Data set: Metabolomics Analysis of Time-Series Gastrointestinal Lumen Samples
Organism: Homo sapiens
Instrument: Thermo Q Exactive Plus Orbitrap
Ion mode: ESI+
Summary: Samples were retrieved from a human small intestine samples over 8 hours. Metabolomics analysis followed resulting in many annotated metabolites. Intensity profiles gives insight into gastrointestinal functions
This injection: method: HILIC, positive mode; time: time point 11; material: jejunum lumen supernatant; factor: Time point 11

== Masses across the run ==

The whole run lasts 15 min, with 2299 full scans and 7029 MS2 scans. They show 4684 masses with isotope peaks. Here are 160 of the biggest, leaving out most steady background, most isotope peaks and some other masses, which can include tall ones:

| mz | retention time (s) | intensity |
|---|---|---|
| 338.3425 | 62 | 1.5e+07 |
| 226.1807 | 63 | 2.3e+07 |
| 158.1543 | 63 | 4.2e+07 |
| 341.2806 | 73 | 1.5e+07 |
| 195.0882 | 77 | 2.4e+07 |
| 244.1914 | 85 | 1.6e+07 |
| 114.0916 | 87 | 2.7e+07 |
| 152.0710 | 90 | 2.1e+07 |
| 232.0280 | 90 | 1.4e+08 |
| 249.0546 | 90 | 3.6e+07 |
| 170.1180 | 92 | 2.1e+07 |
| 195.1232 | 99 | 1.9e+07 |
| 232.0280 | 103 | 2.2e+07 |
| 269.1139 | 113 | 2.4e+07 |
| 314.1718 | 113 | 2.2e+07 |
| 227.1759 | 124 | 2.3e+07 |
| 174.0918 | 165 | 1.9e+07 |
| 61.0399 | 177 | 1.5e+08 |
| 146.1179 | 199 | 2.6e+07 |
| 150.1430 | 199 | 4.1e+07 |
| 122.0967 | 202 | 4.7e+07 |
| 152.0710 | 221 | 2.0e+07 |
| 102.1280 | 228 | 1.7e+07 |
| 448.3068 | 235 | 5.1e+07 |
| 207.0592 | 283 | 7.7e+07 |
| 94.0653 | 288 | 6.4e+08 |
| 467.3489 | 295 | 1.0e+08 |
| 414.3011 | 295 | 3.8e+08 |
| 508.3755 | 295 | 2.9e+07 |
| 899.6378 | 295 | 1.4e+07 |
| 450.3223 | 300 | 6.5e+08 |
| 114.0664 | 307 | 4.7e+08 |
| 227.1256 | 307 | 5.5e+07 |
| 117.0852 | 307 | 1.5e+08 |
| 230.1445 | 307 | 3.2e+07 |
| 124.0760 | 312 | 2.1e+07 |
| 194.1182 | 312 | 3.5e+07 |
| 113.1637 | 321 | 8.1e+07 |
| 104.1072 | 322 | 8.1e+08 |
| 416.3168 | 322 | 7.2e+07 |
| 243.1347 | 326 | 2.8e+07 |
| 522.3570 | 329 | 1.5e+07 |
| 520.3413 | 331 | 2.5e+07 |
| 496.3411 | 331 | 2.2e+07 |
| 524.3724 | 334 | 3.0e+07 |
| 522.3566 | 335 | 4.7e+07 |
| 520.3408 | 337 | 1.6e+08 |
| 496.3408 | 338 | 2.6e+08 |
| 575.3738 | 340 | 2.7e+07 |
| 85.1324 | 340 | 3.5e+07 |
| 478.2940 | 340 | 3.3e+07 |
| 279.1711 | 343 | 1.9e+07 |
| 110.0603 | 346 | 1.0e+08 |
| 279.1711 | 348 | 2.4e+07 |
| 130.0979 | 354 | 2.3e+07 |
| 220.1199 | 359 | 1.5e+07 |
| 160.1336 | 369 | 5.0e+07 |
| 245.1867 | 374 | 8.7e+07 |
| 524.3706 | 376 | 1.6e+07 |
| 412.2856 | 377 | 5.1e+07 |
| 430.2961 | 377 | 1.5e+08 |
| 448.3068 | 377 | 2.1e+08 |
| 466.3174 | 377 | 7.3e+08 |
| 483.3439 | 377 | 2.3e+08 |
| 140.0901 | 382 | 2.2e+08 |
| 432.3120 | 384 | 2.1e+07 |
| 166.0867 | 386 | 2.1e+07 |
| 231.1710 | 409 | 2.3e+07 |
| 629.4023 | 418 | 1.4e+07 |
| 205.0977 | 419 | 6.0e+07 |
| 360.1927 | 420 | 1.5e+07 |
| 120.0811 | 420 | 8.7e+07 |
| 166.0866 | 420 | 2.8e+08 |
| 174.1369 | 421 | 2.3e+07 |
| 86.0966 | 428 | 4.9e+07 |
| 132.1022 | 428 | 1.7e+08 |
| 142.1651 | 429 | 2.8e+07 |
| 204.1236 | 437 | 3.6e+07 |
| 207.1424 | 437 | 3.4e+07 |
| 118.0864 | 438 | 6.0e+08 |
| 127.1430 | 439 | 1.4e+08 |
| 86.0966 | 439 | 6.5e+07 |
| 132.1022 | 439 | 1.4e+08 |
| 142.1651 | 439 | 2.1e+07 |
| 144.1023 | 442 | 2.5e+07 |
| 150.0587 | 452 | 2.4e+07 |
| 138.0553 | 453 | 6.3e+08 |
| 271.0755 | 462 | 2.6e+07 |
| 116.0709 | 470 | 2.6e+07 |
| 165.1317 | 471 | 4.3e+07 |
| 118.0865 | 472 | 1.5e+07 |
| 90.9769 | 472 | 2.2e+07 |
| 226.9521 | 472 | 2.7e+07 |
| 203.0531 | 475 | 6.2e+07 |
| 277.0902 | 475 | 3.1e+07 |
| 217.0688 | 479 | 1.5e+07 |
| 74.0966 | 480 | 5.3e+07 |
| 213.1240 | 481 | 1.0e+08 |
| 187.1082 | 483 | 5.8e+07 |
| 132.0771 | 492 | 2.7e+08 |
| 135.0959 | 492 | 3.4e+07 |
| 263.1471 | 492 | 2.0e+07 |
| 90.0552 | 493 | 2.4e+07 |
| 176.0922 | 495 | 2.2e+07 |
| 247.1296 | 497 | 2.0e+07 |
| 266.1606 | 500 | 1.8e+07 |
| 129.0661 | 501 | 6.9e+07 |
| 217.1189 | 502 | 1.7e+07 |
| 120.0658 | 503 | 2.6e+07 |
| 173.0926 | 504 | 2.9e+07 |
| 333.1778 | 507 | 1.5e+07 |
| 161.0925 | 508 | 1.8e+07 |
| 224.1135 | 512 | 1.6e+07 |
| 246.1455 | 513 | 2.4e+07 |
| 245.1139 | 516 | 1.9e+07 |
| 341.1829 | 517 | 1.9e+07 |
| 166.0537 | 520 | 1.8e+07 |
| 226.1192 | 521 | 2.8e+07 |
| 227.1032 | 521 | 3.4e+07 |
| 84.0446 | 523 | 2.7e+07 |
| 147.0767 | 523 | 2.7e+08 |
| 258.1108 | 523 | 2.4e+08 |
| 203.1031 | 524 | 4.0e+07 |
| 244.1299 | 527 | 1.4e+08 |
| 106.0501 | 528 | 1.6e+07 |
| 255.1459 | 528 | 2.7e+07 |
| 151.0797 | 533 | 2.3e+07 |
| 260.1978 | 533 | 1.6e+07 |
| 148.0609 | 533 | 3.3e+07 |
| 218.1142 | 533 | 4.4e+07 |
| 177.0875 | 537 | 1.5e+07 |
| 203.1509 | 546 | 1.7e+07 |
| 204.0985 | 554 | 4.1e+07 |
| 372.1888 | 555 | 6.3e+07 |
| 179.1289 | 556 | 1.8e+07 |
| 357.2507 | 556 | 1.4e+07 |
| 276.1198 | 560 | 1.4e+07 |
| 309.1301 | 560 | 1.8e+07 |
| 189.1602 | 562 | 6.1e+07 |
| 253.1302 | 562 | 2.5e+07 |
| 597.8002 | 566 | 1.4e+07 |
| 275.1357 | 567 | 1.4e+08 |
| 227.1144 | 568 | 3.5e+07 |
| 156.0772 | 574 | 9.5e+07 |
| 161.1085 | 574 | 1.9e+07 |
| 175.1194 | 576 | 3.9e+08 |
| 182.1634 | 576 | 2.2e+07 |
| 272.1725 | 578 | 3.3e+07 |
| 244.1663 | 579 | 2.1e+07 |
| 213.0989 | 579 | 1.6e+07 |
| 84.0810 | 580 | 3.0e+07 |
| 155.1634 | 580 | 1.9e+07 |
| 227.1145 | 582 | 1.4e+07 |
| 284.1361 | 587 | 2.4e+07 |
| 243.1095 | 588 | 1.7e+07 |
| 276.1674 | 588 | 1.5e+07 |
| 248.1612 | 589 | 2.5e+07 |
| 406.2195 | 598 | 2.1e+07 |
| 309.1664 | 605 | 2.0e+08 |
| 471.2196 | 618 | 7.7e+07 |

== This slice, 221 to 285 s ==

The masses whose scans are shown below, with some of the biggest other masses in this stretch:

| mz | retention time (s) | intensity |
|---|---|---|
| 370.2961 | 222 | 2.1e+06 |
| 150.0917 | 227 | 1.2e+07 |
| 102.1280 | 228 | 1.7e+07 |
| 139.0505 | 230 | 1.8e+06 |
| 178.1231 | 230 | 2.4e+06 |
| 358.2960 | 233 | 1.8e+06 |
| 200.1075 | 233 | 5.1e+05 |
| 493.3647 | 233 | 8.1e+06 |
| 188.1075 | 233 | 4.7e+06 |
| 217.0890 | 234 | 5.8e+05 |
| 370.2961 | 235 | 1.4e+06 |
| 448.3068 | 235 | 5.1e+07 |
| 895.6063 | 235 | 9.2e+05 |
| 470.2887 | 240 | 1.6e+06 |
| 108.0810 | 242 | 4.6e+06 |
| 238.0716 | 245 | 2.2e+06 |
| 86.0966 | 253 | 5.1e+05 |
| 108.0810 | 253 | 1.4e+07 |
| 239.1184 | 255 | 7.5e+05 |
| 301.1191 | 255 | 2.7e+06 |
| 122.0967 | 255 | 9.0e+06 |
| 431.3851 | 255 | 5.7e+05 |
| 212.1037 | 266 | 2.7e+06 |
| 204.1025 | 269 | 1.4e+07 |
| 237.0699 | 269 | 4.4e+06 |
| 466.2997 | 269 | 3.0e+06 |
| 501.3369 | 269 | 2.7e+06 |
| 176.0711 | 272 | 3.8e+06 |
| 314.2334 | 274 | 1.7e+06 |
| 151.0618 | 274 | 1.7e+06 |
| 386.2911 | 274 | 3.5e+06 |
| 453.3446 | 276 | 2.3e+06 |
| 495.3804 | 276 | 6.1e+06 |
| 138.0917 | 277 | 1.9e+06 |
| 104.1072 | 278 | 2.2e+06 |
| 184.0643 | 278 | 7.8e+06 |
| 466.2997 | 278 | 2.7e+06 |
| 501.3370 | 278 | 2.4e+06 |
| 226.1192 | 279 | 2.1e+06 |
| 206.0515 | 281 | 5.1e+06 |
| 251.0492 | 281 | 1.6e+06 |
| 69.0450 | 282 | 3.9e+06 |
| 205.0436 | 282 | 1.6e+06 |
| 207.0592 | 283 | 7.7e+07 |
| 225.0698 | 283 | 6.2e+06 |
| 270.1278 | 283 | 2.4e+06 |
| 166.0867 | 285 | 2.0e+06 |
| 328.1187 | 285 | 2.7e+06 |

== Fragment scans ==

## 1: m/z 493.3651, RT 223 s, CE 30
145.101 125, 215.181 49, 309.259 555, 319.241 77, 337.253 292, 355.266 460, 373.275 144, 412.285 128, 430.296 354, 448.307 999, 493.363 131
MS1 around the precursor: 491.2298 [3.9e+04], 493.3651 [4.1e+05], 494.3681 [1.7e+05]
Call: Ion C28H49N2O5+, likely [M+NH4]+ of C28H45NO5; structure open. (p = 0.81).
Fragment ions:
145.101 C11H13+
215.181 C16H23+
373.275 C24H37O3+
412.285 C26H38NO3+
430.296 C26H40NO4+
448.307 C26H42NO5+ loss of C2H7N
493.363 precursor

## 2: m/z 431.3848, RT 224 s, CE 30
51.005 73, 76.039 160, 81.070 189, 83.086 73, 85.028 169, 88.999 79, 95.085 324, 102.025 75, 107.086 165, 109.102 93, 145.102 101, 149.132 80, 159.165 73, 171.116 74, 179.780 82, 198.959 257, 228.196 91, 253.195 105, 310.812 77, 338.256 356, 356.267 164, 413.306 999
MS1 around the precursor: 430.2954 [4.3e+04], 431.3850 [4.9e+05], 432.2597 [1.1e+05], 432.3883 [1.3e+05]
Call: By mass alone: 109.102 C8H13+, 107.086 C8H11+, 95.085 C7H11+, 85.028 C4H5O2+, 83.086 C6H11+, 81.070 C6H9+, 76.039 C2H6NO2+. No formula scored well. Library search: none.

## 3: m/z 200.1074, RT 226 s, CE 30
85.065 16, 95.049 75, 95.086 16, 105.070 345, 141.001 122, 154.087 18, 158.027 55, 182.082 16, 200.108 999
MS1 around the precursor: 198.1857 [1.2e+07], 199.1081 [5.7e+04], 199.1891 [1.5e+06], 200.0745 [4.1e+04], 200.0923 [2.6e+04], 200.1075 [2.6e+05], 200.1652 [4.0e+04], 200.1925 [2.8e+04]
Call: Ion C13H14NO+, likely [M]+ of C13H14NO; structure open. A better scan would help confirm this. (p = 0.72).
Fragment ions:
85.065 C5H9O+
95.049 C6H7O+
95.086 C7H11+
105.070 C8H9+ loss of C5H5NO
200.108 precursor
Ranked candidates:
4-(2-pyridin-1-ium-1-ylethyl)phenolate, [O-]c1ccc(CC[n+]2ccccc2)cc1 as [M]+, p=0.15
1-phenyl-2-pyridin-1-ium-1-ylethanol, OC(C[n+]1ccccc1)c1ccccc1 as [M]+, p=0.03
something else, p=0.82

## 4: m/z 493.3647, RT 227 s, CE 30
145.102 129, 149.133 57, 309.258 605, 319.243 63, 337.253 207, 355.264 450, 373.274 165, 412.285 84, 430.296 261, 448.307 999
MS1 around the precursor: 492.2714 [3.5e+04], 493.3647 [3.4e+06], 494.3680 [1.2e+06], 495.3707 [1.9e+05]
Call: Ion C28H49N2O5+, likely [M+NH4]+ of C28H45NO5; structure open. (p = 0.81).
Fragment ions:
145.102 C11H13+
149.133 C11H17+
373.274 C24H37O3+
412.285 C26H38NO3+
430.296 C26H40NO4+
448.307 C26H42NO5+ loss of C2H7N

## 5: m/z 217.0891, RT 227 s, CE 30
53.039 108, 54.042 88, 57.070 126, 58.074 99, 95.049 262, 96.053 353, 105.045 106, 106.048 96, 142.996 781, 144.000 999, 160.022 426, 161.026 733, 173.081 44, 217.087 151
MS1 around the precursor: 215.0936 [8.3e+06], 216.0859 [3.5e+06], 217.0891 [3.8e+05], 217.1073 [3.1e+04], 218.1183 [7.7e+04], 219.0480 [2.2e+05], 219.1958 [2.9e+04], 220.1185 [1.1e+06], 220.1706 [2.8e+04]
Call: Reads as magnesium adduct ion (MgC4H16N3O4Na+). (p = 0.55)

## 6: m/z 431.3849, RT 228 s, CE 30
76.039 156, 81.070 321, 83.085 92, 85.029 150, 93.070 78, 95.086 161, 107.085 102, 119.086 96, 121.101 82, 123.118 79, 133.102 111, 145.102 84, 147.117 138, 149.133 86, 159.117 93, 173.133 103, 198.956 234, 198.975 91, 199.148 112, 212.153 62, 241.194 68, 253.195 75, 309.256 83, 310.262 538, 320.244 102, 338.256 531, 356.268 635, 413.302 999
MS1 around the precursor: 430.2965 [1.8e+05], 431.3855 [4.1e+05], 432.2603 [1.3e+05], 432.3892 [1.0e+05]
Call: By mass alone: 173.133 C13H17+, 159.117 C12H15+, 149.133 C11H17+, 147.117 C11H15+, 145.102 C11H13+, 133.102 C10H13+, 123.118 C9H15+, 121.101 C9H13+, 119.086 C9H11+, 95.086 C7H11+, 93.070 C7H9+, 85.029 C4H5O2+, 83.085 C6H11+, 81.070 C6H9+, 76.039 C2H6NO2+. No formula scored well. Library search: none.

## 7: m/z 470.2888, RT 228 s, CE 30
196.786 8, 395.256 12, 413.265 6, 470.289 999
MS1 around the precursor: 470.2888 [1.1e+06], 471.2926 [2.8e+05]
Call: Ion formula probably C26H41NNaO5+. A better scan would help confirm this.

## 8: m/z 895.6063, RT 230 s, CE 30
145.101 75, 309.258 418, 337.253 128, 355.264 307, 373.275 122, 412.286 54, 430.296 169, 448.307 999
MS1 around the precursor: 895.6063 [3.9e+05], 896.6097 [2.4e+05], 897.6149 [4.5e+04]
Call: Elutes with scan 7, and together they fit one molecule, C26H41NO5, as [M+Na]+ there and [2M+H]+ here. So this ion is probably C52H83N2O10+.
Fragment ions:
145.101 C11H13+
309.258 C23H33+
337.253 C24H33O+
355.264 C24H35O2+
373.275 C24H37O3+
412.286 C26H38NO3+
430.296 C26H40NO4+
448.307 C26H42NO5+

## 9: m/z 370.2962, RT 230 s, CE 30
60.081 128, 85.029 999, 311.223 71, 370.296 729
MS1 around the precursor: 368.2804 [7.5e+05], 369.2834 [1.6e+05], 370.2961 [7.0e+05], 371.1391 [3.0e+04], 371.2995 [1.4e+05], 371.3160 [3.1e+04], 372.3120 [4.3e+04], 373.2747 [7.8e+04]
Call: Ion C21H40NO4+, likely [M]+ of C21H40NO4; structure open. (p = 0.88).
Fragment ions:
60.081 C3H10N+
85.029 C4H5O2+
311.223 C18H31O4+ loss of C3H9N
370.296 precursor

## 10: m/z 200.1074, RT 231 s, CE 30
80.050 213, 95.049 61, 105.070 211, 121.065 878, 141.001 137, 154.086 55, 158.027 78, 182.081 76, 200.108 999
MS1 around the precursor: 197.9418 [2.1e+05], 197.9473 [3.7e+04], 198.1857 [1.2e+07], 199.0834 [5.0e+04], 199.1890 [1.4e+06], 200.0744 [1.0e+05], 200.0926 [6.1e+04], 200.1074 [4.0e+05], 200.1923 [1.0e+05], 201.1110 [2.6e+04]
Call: Ion C13H14NO+, likely [M]+ of C13H14NO; structure open. (p = 0.78).
Fragment ions:
80.050 C5H6N+
95.049 C6H7O+
105.070 C8H9+ loss of C5H5NO
121.065 C8H9O+ loss of C5H5N
200.108 precursor
Ranked candidates:
4-(2-pyridin-1-ium-1-ylethyl)phenolate, [O-]c1ccc(CC[n+]2ccccc2)cc1 as [M]+, p=0.17
1-phenyl-2-pyridin-1-ium-1-ylethanol, OC(C[n+]1ccccc1)c1ccccc1 as [M]+, p=0.03
something else, p=0.80

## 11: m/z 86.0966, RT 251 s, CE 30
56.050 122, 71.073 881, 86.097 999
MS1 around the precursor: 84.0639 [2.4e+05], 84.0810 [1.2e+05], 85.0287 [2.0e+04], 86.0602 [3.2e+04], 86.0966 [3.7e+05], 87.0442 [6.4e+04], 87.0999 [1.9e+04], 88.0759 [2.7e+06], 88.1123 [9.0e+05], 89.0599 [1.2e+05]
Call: Composition C5H12N+; not identified further. A better scan would help confirm this. (p = 0.98).
Fragment ions:
56.050 C3H6N+ loss of C2H6
86.097 precursor
Ranked candidates:
n,n,n-trimethylethenaminium, C=C[N+](C)(C)C as [M]+, p=0.29
1-(dimethylamino)propan-2-ol, CC(O)CN(C)C as [M+H-H2O]+, p=0.05
N-ethenyl-N-methylethanamine, C=CN(C)CC as [M+H]+, p=0.04
something else, p=0.62

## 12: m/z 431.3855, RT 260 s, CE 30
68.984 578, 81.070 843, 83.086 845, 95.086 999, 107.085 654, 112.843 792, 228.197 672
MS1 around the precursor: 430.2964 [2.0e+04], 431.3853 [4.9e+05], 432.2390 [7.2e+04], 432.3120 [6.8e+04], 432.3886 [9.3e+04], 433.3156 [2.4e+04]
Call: Ion formula probably C24H51N2O4+. A better scan would help confirm this. (p = 0.77).
Fragment ions:
81.070 C6H9+
83.086 C6H11+
95.086 C7H11+
107.085 C8H11+
228.197 C13H26NO2+

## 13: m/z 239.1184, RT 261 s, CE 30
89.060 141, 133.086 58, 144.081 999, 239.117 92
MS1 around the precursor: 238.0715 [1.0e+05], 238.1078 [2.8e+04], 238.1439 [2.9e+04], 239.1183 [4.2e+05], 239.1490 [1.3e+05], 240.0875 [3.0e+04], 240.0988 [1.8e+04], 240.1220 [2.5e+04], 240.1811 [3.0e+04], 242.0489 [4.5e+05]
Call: Ion formula probably C15H15N2O+. (p = 0.62).
Fragment ions:
144.081 C10H10N+ loss of C5H5NO
239.117 precursor
Ranked candidates for C15H14N2O [M+H]+:
O=c1ccccn1CCc1c[nH]c2ccccc12 (in silico), p=0.11
1-[2-(1H-indol-3-yl)ethyl]pyrrole-2-carbaldehyde, O=Cc1cccn1CCc1c[nH]c2ccccc12, p=0.05
something else, p=0.84

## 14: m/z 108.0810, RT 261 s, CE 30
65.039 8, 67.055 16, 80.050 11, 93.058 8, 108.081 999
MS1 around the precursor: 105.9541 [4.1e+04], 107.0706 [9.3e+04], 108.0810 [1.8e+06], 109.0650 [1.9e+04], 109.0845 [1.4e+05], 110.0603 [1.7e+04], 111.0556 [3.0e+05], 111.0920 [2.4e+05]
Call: Composition C7H10N+; not identified further. (p = 1.00).
Fragment ions:
65.039 C5H5+ loss of C2H5N
67.055 C5H7+ loss of C2H3N
80.050 C5H6N+ loss of C2H4
93.058 C6H7N+•
108.081 precursor

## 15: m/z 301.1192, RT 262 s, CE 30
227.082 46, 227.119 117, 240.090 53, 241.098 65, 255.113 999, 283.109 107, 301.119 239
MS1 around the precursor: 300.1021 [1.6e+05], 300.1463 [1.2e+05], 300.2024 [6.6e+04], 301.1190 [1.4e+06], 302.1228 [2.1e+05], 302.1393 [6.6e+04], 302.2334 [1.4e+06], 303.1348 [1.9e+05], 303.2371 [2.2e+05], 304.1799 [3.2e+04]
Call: Ion C16H17N2O4+, likely [M+H]+ of C16H16N2O4; structure open. (p = 0.85).
Fragment ions:
227.082 C13H11N2O2+ loss of C3H6O2
227.119 C14H15N2O+ loss of C2H2O3
241.098 C14H13N2O2+ loss of C2H4O2
255.113 C15H15N2O2+ loss of CH2O2
283.109 C16H15N2O3+ loss of H2O
301.119 precursor
Ranked candidates for C16H16N2O4 [M+H]+:
C=CC1=C(C)C(=CC2=C(C)C(=CCC(=O)O)C(=O)N2)NC1=O (in silico), p=0.05
C=CC1=C(C)C(=O)NC1=CC1=C(C)C(=CCC(=O)O)C(=O)N1 (in silico), p=0.05
something else, p=0.90

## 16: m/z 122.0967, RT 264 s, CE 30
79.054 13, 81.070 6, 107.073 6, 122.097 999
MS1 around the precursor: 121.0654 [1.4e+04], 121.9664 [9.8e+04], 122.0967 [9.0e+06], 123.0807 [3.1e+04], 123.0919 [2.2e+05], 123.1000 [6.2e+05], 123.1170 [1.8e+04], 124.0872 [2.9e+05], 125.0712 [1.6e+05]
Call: Composition C8H12N+; not identified further. (p = 1.00).
Fragment ions:
79.054 C6H7+ loss of C2H5N
81.070 C6H9+ loss of C2H3N
107.073 C7H9N+•
122.097 precursor

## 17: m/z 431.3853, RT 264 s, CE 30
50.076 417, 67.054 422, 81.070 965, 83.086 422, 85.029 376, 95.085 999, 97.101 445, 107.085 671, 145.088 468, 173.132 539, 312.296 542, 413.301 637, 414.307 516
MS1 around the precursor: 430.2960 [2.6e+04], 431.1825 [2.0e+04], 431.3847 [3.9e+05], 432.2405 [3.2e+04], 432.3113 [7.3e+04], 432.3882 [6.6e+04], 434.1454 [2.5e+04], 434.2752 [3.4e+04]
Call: Ion formula probably C24H51N2O4+. A better scan would help confirm this. (p = 0.77).
Fragment ions:
67.054 C5H7+
81.070 C6H9+
83.086 C6H11+
85.029 C4H5O2+
95.085 C7H11+
97.101 C7H13+
107.085 C8H11+
173.132 C13H17+

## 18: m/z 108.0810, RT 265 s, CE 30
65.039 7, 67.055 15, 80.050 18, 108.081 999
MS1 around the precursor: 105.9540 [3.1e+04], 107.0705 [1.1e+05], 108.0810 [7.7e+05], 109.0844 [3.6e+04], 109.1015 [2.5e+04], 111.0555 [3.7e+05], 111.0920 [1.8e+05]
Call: Composition C7H10N+; not identified further. (p = 1.00).
Fragment ions:
65.039 C5H5+ loss of C2H5N
67.055 C5H7+ loss of C2H3N
80.050 C5H6N+ loss of C2H4
108.081 precursor

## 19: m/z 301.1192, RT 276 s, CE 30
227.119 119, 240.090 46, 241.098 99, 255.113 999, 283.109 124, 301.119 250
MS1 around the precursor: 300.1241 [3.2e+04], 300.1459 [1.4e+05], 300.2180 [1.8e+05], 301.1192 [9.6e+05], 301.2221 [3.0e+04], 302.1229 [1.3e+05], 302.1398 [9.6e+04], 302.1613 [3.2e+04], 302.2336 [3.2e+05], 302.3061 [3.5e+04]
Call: Ion C16H17N2O4+, likely [M+H]+ of C16H16N2O4; structure open. (p = 0.86).
Fragment ions:
227.119 C14H15N2O+ loss of C2H2O3
241.098 C14H13N2O2+ loss of C2H4O2
255.113 C15H15N2O2+ loss of CH2O2
283.109 C16H15N2O3+ loss of H2O
301.119 precursor
Ranked candidates for C16H16N2O4 [M+H]+:
C=CC1=C(C)C(=CC2=C(C)C(=CCC(=O)O)C(=O)N2)NC1=O (in silico), p=0.05
C=CC1=C(C)C(=O)NC1=CC1=C(C)C(=CCC(=O)O)C(=O)N1 (in silico), p=0.05
something else, p=0.90

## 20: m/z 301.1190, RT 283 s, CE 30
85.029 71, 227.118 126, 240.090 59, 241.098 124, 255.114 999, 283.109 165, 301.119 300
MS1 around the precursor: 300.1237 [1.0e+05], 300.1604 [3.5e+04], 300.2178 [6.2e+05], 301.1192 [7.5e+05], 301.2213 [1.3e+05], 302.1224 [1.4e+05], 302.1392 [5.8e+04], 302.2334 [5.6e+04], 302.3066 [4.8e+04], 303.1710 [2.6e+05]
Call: Ion C16H17N2O4+, likely [M+H]+ of C16H16N2O4; structure open. (p = 0.85).
Fragment ions:
85.029 C4H5O2+
227.118 C14H15N2O+ loss of C2H2O3
241.098 C14H13N2O2+ loss of C2H4O2
255.114 C15H15N2O2+ loss of CH2O2
283.109 C16H15N2O3+ loss of H2O
301.119 precursor
Ranked candidates for C16H16N2O4 [M+H]+:
C=CC1=C(C)C(=CC2=C(C)C(=CCC(=O)O)C(=O)N2)NC1=O (in silico), p=0.05
C=CC1=C(C)C(=O)NC1=CC1=C(C)C(=CCC(=O)O)C(=O)N1 (in silico), p=0.05
something else, p=0.90

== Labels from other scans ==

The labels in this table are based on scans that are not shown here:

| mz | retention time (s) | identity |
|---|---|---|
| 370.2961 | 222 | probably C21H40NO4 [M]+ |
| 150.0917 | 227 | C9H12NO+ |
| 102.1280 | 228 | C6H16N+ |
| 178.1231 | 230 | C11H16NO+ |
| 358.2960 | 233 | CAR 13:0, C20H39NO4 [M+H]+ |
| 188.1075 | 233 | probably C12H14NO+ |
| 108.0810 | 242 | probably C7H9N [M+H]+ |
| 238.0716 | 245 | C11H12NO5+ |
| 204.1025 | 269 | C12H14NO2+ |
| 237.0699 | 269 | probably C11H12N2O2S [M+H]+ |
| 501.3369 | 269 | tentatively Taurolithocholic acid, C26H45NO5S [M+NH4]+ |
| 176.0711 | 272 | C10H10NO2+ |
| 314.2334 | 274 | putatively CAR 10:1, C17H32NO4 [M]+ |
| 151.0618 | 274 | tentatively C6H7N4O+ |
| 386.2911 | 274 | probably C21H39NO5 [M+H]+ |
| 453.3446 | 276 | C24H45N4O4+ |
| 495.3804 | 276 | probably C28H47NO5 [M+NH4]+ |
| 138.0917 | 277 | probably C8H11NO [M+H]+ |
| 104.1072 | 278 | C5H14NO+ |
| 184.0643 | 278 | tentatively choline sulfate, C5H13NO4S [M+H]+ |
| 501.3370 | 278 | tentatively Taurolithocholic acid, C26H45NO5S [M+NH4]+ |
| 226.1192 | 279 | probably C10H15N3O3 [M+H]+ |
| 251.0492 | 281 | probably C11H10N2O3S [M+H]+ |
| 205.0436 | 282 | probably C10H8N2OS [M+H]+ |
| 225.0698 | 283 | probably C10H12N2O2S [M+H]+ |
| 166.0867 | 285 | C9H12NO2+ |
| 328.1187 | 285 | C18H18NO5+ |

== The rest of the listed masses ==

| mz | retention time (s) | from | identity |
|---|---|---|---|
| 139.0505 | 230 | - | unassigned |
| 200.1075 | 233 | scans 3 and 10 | probably C13H14NO [M]+ |
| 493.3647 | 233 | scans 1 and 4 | probably C28H45NO5 [M+NH4]+ |
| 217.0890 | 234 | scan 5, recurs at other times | probably a magnesium adduct ion (perhaps background, or a peak's tail) |
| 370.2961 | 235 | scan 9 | probably C21H40NO4 [M]+ |
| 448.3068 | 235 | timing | probably [M+H]+ of the molecule that gives 470.2887 (tentatively C26H41NO5) |
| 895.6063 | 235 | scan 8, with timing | probably [2M+H]+ of the molecule that gives 470.2887 (tentatively C26H41NO5) |
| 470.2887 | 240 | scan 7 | tentatively C26H41NNaO5+, which with 448.3068 and 895.6063 fits [M+Na]+ of C26H41NO5 |
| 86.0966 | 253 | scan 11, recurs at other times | probably C5H12N+ (perhaps background, or a peak's tail) |
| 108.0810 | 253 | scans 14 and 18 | C7H10N+ |
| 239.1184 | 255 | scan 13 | tentatively C15H15N2O+ |
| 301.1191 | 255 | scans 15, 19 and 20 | probably C16H16N2O4 [M+H]+ |
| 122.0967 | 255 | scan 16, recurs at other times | C8H12N+ (perhaps background, or a peak's tail) |
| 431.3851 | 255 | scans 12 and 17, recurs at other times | tentatively C24H51N2O4+ (perhaps background, or a peak's tail) |
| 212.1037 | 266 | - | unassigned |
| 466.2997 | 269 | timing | probably [M+H-H2O]+ of the molecule that gives 501.3369 (tentatively Taurolithocholic acid) |
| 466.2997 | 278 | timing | probably [M+H-H2O]+ of the molecule that gives 501.3370 (tentatively Taurolithocholic acid) |
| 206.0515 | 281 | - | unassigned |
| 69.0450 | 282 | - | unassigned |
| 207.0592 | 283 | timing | probably [M+H-H2O]+ of the molecule that gives 225.0698 (C10H12N2O2S) |
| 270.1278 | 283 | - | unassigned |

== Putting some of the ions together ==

- At 240 s, 3 masses probably come from one molecule, C26H41NO5: 470.2887 [M+Na]+, 448.3068 [M+H]+ and 895.6063 [2M+H]+.
- At 269 s, 2 masses probably come from one molecule, tentatively Taurolithocholic acid (C26H45NO5S): 501.3369 [M+NH4]+ and 466.2997 [M+H-H2O]+.
- At 278 s, 2 masses probably come from one molecule, tentatively Taurolithocholic acid (C26H45NO5S): 501.3370 [M+NH4]+ and 466.2997 [M+H-H2O]+.
- At 283 s, 2 masses probably come from one molecule, C10H12N2O2S: 225.0698 [M+H]+ and 207.0592 [M+H-H2O]+.